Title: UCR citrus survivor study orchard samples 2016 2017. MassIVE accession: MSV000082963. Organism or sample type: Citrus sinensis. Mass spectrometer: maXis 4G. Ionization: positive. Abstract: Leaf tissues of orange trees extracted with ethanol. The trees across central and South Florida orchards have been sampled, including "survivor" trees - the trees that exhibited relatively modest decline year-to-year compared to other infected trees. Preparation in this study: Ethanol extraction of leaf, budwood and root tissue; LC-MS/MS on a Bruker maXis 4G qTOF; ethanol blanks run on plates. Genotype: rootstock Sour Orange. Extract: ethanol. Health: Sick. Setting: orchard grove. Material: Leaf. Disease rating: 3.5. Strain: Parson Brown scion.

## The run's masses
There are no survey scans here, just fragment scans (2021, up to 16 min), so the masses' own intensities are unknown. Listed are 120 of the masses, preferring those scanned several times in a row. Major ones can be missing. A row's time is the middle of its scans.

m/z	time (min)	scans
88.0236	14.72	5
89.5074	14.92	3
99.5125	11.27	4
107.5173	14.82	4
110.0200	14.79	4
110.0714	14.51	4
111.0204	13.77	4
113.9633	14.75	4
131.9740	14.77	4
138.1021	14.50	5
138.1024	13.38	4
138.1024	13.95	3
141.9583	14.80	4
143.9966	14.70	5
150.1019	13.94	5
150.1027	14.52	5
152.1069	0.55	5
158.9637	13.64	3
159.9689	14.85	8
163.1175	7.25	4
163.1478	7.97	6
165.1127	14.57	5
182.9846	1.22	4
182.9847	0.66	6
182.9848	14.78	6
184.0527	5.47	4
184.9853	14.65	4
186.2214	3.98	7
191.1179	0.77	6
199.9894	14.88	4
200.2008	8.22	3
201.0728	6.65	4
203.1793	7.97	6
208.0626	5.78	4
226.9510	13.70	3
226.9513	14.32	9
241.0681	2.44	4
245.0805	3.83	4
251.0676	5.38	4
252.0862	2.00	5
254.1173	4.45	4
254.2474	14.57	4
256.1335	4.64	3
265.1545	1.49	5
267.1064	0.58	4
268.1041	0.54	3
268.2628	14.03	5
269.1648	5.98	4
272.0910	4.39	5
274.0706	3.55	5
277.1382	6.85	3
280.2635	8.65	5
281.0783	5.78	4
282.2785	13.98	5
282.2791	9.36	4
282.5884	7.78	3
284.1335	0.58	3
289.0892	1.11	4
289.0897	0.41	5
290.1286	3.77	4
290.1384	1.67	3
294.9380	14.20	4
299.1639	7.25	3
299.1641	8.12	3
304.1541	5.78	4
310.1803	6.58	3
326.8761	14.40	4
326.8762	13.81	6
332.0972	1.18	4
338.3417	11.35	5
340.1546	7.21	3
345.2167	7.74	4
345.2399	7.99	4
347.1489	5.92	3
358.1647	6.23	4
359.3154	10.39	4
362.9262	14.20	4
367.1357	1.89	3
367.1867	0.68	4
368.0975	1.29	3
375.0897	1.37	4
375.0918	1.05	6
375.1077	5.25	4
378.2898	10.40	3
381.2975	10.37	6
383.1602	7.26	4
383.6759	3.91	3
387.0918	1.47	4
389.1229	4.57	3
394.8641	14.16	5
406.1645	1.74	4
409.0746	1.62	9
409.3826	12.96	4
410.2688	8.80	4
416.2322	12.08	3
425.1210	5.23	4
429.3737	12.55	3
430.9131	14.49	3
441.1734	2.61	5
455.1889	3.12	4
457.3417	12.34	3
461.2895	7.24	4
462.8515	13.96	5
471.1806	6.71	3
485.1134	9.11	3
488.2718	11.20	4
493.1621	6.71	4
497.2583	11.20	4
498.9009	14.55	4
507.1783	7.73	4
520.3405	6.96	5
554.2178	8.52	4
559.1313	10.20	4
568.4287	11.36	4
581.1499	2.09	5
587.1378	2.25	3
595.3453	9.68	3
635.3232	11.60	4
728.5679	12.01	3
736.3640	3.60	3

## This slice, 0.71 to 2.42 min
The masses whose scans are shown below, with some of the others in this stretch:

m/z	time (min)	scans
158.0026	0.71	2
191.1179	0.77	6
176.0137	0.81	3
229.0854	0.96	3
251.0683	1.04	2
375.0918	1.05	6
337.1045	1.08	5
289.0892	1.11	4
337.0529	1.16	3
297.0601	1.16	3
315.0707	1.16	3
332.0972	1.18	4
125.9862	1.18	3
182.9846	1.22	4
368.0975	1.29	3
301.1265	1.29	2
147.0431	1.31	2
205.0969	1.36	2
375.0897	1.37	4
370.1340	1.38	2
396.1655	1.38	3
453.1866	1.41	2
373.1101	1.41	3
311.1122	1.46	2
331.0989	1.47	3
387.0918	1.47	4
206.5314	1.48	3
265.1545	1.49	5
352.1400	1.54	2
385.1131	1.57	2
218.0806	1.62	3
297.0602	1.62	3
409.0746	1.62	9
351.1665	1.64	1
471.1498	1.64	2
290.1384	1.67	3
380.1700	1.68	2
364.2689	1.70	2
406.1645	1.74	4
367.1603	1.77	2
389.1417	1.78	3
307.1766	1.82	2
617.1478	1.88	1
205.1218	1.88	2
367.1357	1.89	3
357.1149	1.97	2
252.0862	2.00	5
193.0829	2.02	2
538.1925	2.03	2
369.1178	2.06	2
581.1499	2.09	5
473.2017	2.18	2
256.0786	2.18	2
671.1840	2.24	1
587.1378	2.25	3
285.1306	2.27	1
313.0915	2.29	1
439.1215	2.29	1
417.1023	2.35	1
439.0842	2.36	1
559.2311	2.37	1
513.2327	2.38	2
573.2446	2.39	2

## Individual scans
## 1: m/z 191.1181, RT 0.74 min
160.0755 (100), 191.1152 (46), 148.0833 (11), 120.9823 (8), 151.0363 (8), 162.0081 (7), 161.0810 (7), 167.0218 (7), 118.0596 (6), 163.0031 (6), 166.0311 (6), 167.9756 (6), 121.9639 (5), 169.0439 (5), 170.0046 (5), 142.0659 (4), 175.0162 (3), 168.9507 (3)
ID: [M+H]+ of C11H14N2O, probably N-Methylserotonin, CNCCc1c[nH]c2ccc(O)cc12. Likely class: Indoles and derivatives. A better scan would help confirm this.
Fragment ions:
191.1152 = C11H15N2O+ (precursor)
160.0755 = C10H10NO+ (loss of CH5N)
Structure candidates for C11H14N2O [M+H]+, most likely first:
N-Methylserotonin, CNCCc1c[nH]c2ccc(O)cc12 (0.71)
not listed (0.29)

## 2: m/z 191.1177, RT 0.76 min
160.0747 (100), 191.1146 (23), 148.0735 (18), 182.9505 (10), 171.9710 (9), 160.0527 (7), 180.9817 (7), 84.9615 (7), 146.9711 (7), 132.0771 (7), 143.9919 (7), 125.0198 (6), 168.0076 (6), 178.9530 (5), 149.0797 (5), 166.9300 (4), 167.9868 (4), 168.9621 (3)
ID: [M+H]+ of C11H14N2O, probably N-Methylserotonin, CNCCc1c[nH]c2ccc(O)cc12. Likely class: Indoles and derivatives. A better scan would help confirm this.
Fragment ions:
160.0747 = C10H10NO+ (loss of CH5N)
Structure candidates for C11H14N2O [M+H]+, most likely first:
N-Methylserotonin, CNCCc1c[nH]c2ccc(O)cc12 (0.73)
not listed (0.27)

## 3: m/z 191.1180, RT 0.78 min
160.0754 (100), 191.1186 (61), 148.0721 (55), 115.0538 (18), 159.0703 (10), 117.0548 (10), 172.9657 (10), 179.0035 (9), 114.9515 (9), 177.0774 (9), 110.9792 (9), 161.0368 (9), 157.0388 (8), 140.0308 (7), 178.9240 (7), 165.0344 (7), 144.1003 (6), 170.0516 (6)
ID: C11H15N2O+; most likely C11H14N2O as [M+H]+. No structure assigned. Likely class: Indoles and derivatives. A better scan would help confirm this.
Fragment ions:
191.1186 = C11H15N2O+ (precursor)
160.0754 = C10H10NO+ (loss of CH5N)
115.0538 = C9H7+ (loss of C2H8N2O)
Structure candidates for C11H14N2O [M+H]+, most likely first:
N-Methylserotonin, CNCCc1c[nH]c2ccc(O)cc12 (0.22)
Norpsilocin, CNCCc1c[nH]c2cccc(O)c12 (0.06)
alline, CN1CCC2(O)c3ccccc3NC12 (0.04)
not listed (0.68)

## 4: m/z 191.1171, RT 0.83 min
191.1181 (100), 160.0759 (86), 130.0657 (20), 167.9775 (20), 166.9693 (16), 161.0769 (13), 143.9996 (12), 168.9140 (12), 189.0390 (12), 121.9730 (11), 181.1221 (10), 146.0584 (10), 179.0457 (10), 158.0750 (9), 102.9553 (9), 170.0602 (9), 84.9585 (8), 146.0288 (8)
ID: Composition C11H15N2O+; not identified further. A better scan would help confirm this.

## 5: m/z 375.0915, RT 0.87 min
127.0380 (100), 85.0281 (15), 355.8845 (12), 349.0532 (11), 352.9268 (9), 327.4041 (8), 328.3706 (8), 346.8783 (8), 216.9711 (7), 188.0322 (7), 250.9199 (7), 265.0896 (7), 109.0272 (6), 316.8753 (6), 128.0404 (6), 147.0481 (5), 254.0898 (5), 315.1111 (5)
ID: C15H19O11+; most likely C15H18O11 as [M+H]+. No structure assigned. A better scan would help confirm this.
Fragment ions:
127.0380 = C6H7O3+
109.0272 = C6H5O2+
85.0281 = C4H5O2+

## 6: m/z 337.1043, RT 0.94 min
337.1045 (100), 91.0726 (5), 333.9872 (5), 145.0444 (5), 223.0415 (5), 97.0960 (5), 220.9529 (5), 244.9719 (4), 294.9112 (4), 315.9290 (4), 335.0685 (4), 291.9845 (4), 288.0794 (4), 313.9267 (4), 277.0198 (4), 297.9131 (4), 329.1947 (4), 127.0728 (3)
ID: Tentative composition C18H18NaO5+. A better scan would help confirm this.

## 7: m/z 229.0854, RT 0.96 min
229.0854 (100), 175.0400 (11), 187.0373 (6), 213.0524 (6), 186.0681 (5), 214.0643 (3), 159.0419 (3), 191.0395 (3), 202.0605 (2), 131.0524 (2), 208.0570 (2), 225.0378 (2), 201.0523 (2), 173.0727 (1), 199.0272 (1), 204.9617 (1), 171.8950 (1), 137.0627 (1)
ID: Composition C14H13O3+; not identified further.

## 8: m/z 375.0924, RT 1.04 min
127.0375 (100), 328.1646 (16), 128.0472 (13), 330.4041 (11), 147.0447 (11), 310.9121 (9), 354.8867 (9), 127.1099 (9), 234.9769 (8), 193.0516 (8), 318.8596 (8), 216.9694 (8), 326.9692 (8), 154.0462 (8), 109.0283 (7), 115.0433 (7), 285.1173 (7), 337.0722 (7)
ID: Composition C15H19O11+; not identified further. A better scan would help confirm this.

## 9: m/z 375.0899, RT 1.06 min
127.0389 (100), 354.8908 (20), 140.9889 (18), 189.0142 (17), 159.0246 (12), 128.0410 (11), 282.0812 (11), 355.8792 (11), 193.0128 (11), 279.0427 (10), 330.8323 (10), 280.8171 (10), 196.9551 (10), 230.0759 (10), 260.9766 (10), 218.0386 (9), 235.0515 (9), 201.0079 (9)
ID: Tentative composition C15H19O11+. A better scan would help confirm this. Some main peaks are unassigned, so the spectrum may be mixed.

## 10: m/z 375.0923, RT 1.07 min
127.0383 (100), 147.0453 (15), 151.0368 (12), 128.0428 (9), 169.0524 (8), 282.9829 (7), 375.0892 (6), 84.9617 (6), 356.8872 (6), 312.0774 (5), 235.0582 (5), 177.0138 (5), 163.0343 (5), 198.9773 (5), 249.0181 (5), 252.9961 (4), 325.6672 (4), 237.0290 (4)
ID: C15H19O11+; most likely C15H18O11 as [M+H]+. No structure assigned. A better scan would help confirm this.
Fragment ions:
375.0892 = C15H19O11+ (precursor)
127.0383 = C6H7O3+

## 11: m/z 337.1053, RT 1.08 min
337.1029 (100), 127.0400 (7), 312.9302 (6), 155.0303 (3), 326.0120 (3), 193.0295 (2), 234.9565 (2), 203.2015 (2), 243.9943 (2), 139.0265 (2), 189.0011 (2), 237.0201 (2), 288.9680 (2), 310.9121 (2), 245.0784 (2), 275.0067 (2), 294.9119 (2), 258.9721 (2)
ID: Tentative composition C18H18NaO5+. A better scan would help confirm this.

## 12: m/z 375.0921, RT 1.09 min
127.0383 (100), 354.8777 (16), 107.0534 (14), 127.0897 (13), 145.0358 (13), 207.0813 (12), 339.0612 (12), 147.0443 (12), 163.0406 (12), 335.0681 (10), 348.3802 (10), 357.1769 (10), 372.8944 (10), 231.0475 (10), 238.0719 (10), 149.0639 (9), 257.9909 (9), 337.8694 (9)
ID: Composition C15H19O11+; not identified further. A better scan would help confirm this. Some main peaks are unassigned, so the spectrum may be mixed.

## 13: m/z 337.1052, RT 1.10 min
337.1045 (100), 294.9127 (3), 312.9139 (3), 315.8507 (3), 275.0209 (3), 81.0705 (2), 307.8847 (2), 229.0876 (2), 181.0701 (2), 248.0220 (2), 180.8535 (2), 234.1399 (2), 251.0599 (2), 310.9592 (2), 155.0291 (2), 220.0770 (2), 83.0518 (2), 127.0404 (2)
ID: Tentative composition C18H18NaO5+. A better scan would help confirm this.

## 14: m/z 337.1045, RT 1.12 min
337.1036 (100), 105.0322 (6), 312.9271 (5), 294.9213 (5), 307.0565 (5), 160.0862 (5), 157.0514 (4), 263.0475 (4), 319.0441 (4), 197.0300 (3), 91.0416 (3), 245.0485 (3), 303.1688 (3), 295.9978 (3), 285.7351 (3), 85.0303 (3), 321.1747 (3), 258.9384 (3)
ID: Tentative composition C18H18NaO5+. A better scan would help confirm this.

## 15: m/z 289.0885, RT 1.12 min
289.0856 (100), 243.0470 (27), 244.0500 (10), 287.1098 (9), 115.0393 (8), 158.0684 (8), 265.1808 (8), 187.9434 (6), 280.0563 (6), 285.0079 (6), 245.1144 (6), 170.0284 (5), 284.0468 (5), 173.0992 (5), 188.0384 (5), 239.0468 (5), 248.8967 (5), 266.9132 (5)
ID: Precursor loses C2H6O to 243.0470.

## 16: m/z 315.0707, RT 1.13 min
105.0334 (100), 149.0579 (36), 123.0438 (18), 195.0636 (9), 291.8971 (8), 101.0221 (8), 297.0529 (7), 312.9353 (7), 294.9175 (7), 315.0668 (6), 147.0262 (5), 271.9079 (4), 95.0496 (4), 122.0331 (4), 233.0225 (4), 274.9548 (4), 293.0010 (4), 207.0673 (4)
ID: Tentative composition C14H11N4O5+. A better scan would help confirm this.
Fragment ions:
149.0579 = C7H7N3O+•
123.0438 = C7H7O2+
105.0334 = C7H5O+
95.0496 = C6H7O+

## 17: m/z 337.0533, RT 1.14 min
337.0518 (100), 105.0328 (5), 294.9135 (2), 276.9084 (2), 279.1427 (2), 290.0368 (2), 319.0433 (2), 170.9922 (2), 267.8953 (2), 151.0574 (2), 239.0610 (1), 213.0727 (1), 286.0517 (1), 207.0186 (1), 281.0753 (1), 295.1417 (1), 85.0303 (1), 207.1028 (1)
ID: Tentative composition C14H10N4NaO5+. Another ion of the same compound would help confirm this.

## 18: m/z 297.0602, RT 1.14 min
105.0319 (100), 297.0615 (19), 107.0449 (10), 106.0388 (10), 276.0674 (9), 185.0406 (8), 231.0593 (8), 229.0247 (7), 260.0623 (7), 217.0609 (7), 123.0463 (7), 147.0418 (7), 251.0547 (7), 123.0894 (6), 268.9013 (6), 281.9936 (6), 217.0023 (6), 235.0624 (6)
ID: Tentative composition C13H13O8+. A better scan would help confirm this. Some main peaks are unassigned, so the spectrum may be mixed.

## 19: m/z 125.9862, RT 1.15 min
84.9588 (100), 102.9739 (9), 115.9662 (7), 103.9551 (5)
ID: Reads as inorganic or metal-containing ion.

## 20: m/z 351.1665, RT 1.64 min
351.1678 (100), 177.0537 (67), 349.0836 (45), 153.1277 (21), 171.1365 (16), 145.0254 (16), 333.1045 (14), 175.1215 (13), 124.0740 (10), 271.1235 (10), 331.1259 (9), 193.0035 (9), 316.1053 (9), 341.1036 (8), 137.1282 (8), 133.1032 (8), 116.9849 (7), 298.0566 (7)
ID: Not annotated.

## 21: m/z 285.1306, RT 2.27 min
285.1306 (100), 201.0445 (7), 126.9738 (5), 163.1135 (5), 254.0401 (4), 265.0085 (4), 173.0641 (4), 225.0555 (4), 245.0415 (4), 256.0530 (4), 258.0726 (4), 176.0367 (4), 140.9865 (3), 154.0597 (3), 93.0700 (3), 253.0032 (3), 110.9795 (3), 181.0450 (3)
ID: Fragments with one fitting formula: 93.0700 C7H9+.

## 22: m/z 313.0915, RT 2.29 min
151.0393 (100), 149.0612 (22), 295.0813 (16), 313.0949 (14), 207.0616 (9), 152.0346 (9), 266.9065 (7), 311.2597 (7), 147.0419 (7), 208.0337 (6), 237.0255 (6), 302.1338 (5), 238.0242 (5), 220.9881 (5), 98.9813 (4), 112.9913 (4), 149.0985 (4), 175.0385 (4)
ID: C14H17O8+; most likely C14H16O8 as [M+H]+. No structure assigned.
Fragment ions:
295.0813 = C14H15O7+ (loss of H2O)
175.0385 = C10H7O3+
151.0393 = C8H7O3+

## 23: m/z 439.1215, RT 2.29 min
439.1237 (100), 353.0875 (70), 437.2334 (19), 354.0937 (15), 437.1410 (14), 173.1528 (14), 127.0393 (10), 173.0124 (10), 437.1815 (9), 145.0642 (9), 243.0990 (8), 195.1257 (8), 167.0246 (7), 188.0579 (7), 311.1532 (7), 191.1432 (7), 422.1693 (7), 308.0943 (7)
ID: Formula candidates: C14H24N4O10P+, score 0.08.

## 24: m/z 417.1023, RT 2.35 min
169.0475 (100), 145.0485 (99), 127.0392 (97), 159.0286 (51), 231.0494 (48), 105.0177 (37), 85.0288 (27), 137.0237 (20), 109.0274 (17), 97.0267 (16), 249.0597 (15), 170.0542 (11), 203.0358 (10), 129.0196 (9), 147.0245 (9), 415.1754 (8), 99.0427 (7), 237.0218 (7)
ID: C17H21O12+; most likely C17H20O12 as [M+H]+. No structure assigned.
Fragment ions:
249.0597 = C9H13O8+
231.0494 = C9H11O7+
159.0286 = C6H7O5+
145.0485 = C6H9O4+
137.0237 = C7H5O3+
127.0392 = C6H7O3+
109.0274 = C6H5O2+
105.0177 = C3H5O4+
85.0288 = C4H5O2+

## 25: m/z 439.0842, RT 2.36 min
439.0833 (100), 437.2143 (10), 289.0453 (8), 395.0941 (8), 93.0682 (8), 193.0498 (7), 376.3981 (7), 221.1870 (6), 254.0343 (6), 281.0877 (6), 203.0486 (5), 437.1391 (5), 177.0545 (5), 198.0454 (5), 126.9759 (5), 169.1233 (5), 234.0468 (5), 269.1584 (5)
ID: Elutes with scan 24, and together they fit one molecule, C17H20O12, as [M+H]+ there and [M+Na]+ here. So this ion is probably C17H20NaO12+.

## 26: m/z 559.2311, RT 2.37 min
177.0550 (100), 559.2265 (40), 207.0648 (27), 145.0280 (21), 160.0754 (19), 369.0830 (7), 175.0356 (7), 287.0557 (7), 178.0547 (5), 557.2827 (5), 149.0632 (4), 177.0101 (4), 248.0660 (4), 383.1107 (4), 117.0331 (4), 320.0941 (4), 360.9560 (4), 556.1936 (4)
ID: Tentative composition C28H35N2O10+.
Fragment ions:
559.2265 = C28H35N2O10+ (precursor)
383.1107 = C21H19O7+
207.0648 = C11H11O4+
177.0550 = C10H9O3+
160.0754 = C10H10NO+
145.0280 = C9H5O2+

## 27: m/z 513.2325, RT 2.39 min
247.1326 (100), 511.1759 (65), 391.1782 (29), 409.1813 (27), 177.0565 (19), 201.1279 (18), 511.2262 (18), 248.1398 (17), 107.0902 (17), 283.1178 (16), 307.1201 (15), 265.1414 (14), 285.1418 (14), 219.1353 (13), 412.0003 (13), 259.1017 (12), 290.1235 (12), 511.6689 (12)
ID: Tentative composition C25H37O11+.

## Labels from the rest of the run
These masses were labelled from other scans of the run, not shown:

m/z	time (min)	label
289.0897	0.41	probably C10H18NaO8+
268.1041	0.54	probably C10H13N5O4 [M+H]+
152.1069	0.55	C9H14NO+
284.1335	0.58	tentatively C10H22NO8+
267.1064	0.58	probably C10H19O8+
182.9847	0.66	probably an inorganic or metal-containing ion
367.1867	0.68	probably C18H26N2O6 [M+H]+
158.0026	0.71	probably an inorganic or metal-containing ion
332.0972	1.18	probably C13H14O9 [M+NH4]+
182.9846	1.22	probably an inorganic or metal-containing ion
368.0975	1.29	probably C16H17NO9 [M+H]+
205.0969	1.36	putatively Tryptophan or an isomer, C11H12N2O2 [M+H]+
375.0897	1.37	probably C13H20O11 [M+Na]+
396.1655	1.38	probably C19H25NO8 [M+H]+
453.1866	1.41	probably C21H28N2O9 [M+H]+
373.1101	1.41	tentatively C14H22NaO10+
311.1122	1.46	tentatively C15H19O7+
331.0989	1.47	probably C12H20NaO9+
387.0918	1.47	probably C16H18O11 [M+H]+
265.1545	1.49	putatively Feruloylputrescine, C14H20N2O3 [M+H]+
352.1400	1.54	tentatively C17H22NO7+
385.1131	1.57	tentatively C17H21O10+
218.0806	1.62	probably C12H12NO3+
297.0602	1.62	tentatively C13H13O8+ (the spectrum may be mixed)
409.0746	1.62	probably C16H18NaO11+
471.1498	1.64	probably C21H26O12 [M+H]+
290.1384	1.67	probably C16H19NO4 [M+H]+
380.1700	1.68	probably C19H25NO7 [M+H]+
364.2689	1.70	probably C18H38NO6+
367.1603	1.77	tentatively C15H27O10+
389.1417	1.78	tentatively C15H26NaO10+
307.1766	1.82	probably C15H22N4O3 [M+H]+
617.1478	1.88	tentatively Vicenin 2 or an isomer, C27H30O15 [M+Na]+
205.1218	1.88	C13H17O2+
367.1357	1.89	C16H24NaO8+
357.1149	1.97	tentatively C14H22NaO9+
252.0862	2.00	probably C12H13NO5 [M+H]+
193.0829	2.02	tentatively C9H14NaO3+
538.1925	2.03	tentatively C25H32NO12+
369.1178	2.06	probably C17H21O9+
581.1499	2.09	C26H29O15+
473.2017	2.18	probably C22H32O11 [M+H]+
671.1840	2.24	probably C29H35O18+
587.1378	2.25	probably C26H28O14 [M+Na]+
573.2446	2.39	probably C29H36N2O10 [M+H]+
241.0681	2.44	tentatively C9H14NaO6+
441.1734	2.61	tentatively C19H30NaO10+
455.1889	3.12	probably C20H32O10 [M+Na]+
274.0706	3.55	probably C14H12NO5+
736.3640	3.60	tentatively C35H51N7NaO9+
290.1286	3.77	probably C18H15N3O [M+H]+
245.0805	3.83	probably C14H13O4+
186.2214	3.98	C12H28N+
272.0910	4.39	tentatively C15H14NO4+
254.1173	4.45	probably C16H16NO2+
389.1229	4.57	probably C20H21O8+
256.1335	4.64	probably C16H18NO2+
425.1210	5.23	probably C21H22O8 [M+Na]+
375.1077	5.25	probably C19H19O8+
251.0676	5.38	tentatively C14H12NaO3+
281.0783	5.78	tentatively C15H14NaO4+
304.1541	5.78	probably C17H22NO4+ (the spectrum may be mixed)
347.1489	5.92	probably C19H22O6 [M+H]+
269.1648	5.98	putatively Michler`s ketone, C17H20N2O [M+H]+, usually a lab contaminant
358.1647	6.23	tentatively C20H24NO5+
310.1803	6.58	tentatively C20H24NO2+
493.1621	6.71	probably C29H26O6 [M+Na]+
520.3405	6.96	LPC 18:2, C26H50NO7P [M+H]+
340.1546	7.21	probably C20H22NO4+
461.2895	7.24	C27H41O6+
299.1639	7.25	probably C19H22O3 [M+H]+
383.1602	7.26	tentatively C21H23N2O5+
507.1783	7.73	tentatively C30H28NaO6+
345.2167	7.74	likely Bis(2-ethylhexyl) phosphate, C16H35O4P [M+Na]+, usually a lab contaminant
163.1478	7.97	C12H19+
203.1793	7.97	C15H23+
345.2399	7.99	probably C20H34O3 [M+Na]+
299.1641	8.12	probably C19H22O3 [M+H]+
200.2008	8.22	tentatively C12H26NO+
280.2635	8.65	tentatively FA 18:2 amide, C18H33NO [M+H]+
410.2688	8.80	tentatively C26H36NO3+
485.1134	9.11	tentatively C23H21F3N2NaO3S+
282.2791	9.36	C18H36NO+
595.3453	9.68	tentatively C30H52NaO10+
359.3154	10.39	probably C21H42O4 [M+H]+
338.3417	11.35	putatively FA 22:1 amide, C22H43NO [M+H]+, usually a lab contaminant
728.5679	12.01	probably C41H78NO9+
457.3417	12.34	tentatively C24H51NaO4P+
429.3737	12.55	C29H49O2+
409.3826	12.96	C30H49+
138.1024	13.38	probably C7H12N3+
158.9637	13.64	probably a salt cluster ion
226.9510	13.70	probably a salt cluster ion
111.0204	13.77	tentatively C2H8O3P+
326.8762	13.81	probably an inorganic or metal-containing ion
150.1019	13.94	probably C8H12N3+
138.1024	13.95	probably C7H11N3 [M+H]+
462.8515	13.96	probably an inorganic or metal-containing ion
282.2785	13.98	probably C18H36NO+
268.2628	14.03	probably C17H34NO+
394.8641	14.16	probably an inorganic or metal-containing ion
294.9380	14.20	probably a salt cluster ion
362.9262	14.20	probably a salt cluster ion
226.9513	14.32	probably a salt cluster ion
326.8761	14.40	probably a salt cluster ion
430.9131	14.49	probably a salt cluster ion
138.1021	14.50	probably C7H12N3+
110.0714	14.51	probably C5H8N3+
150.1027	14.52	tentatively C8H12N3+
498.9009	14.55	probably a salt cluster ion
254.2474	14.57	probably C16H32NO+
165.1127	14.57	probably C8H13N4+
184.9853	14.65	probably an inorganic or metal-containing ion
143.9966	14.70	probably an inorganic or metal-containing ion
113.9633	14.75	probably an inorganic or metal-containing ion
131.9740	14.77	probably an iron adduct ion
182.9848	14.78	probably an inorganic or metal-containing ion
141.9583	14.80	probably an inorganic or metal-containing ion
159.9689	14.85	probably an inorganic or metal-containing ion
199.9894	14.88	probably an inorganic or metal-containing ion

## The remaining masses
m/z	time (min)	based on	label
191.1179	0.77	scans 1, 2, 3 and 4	likely N-Methylserotonin, C11H14N2O [M+H]+
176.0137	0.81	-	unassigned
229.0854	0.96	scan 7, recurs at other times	probably C14H13O3+ (perhaps background, or a peak's tail)
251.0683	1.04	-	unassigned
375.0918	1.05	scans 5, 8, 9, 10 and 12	probably C15H18O11 [M+H]+
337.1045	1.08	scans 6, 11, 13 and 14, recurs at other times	tentatively C18H18NaO5+ (perhaps background, or a peak's tail)
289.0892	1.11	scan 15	unassigned
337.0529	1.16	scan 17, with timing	tentatively C14H10N4NaO5+, though it may just be [M+Na]+ of the molecule that gives 332.0972 (C13H14O9)
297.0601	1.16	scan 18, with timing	probably [M+H-H2O]+ of the molecule that gives 332.0972 (C13H14O9)
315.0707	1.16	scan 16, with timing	tentatively C14H11N4O5+, though it may just be [M+H]+ of the molecule that gives 332.0972 (C13H14O9)
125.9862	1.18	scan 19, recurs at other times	probably an inorganic or metal-containing ion (perhaps background, or a peak's tail)
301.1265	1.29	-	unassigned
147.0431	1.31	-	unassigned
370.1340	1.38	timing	probably [M+NH4]+ of the molecule that gives 375.0897 (C13H20O11)
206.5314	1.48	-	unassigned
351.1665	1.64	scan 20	unassigned
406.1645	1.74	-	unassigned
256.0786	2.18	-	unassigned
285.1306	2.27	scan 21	unassigned
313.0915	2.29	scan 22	probably C14H16O8 [M+H]+
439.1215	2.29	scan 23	unassigned
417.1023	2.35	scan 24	probably C17H20O12 [M+H]+
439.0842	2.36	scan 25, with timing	probably [M+Na]+ of the molecule that gives 417.1023 (C17H20O12)
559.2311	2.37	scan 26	tentatively C28H35N2O10+
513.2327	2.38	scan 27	tentatively C25H37O11+
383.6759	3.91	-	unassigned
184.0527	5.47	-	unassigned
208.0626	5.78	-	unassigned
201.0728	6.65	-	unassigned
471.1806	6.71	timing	probably [M+H]+ of the molecule that gives 493.1621 (C29H26O6)
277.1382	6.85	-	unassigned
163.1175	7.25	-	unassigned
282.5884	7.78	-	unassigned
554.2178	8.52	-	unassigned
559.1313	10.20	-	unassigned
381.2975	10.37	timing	probably [M+Na]+ of the molecule that gives 359.3154 (C21H42O4)
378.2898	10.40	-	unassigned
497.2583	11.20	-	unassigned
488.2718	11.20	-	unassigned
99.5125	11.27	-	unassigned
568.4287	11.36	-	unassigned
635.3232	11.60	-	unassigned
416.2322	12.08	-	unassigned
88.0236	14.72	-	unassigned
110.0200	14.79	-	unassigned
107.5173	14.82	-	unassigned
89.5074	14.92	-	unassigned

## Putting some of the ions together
- At 1.18 min, 2 masses probably come from one molecule, C13H14O9: 332.0972 [M+NH4]+ and 297.0601 [M+H-H2O]+.
- At 1.37 min, 2 masses probably come from one molecule, C13H20O11: 375.0897 [M+Na]+ and 370.1340 [M+NH4]+.
- At 2.35 min, 2 masses probably come from one molecule, C17H20O12: 417.1023 [M+H]+ and 439.0842 [M+Na]+.
- At 6.71 min, 2 masses probably come from one molecule, C29H26O6: 493.1621 [M+Na]+ and 471.1806 [M+H]+.
- At 10.39 min, 2 masses probably come from one molecule, C21H42O4: 359.3154 [M+H]+ and 381.2975 [M+Na]+.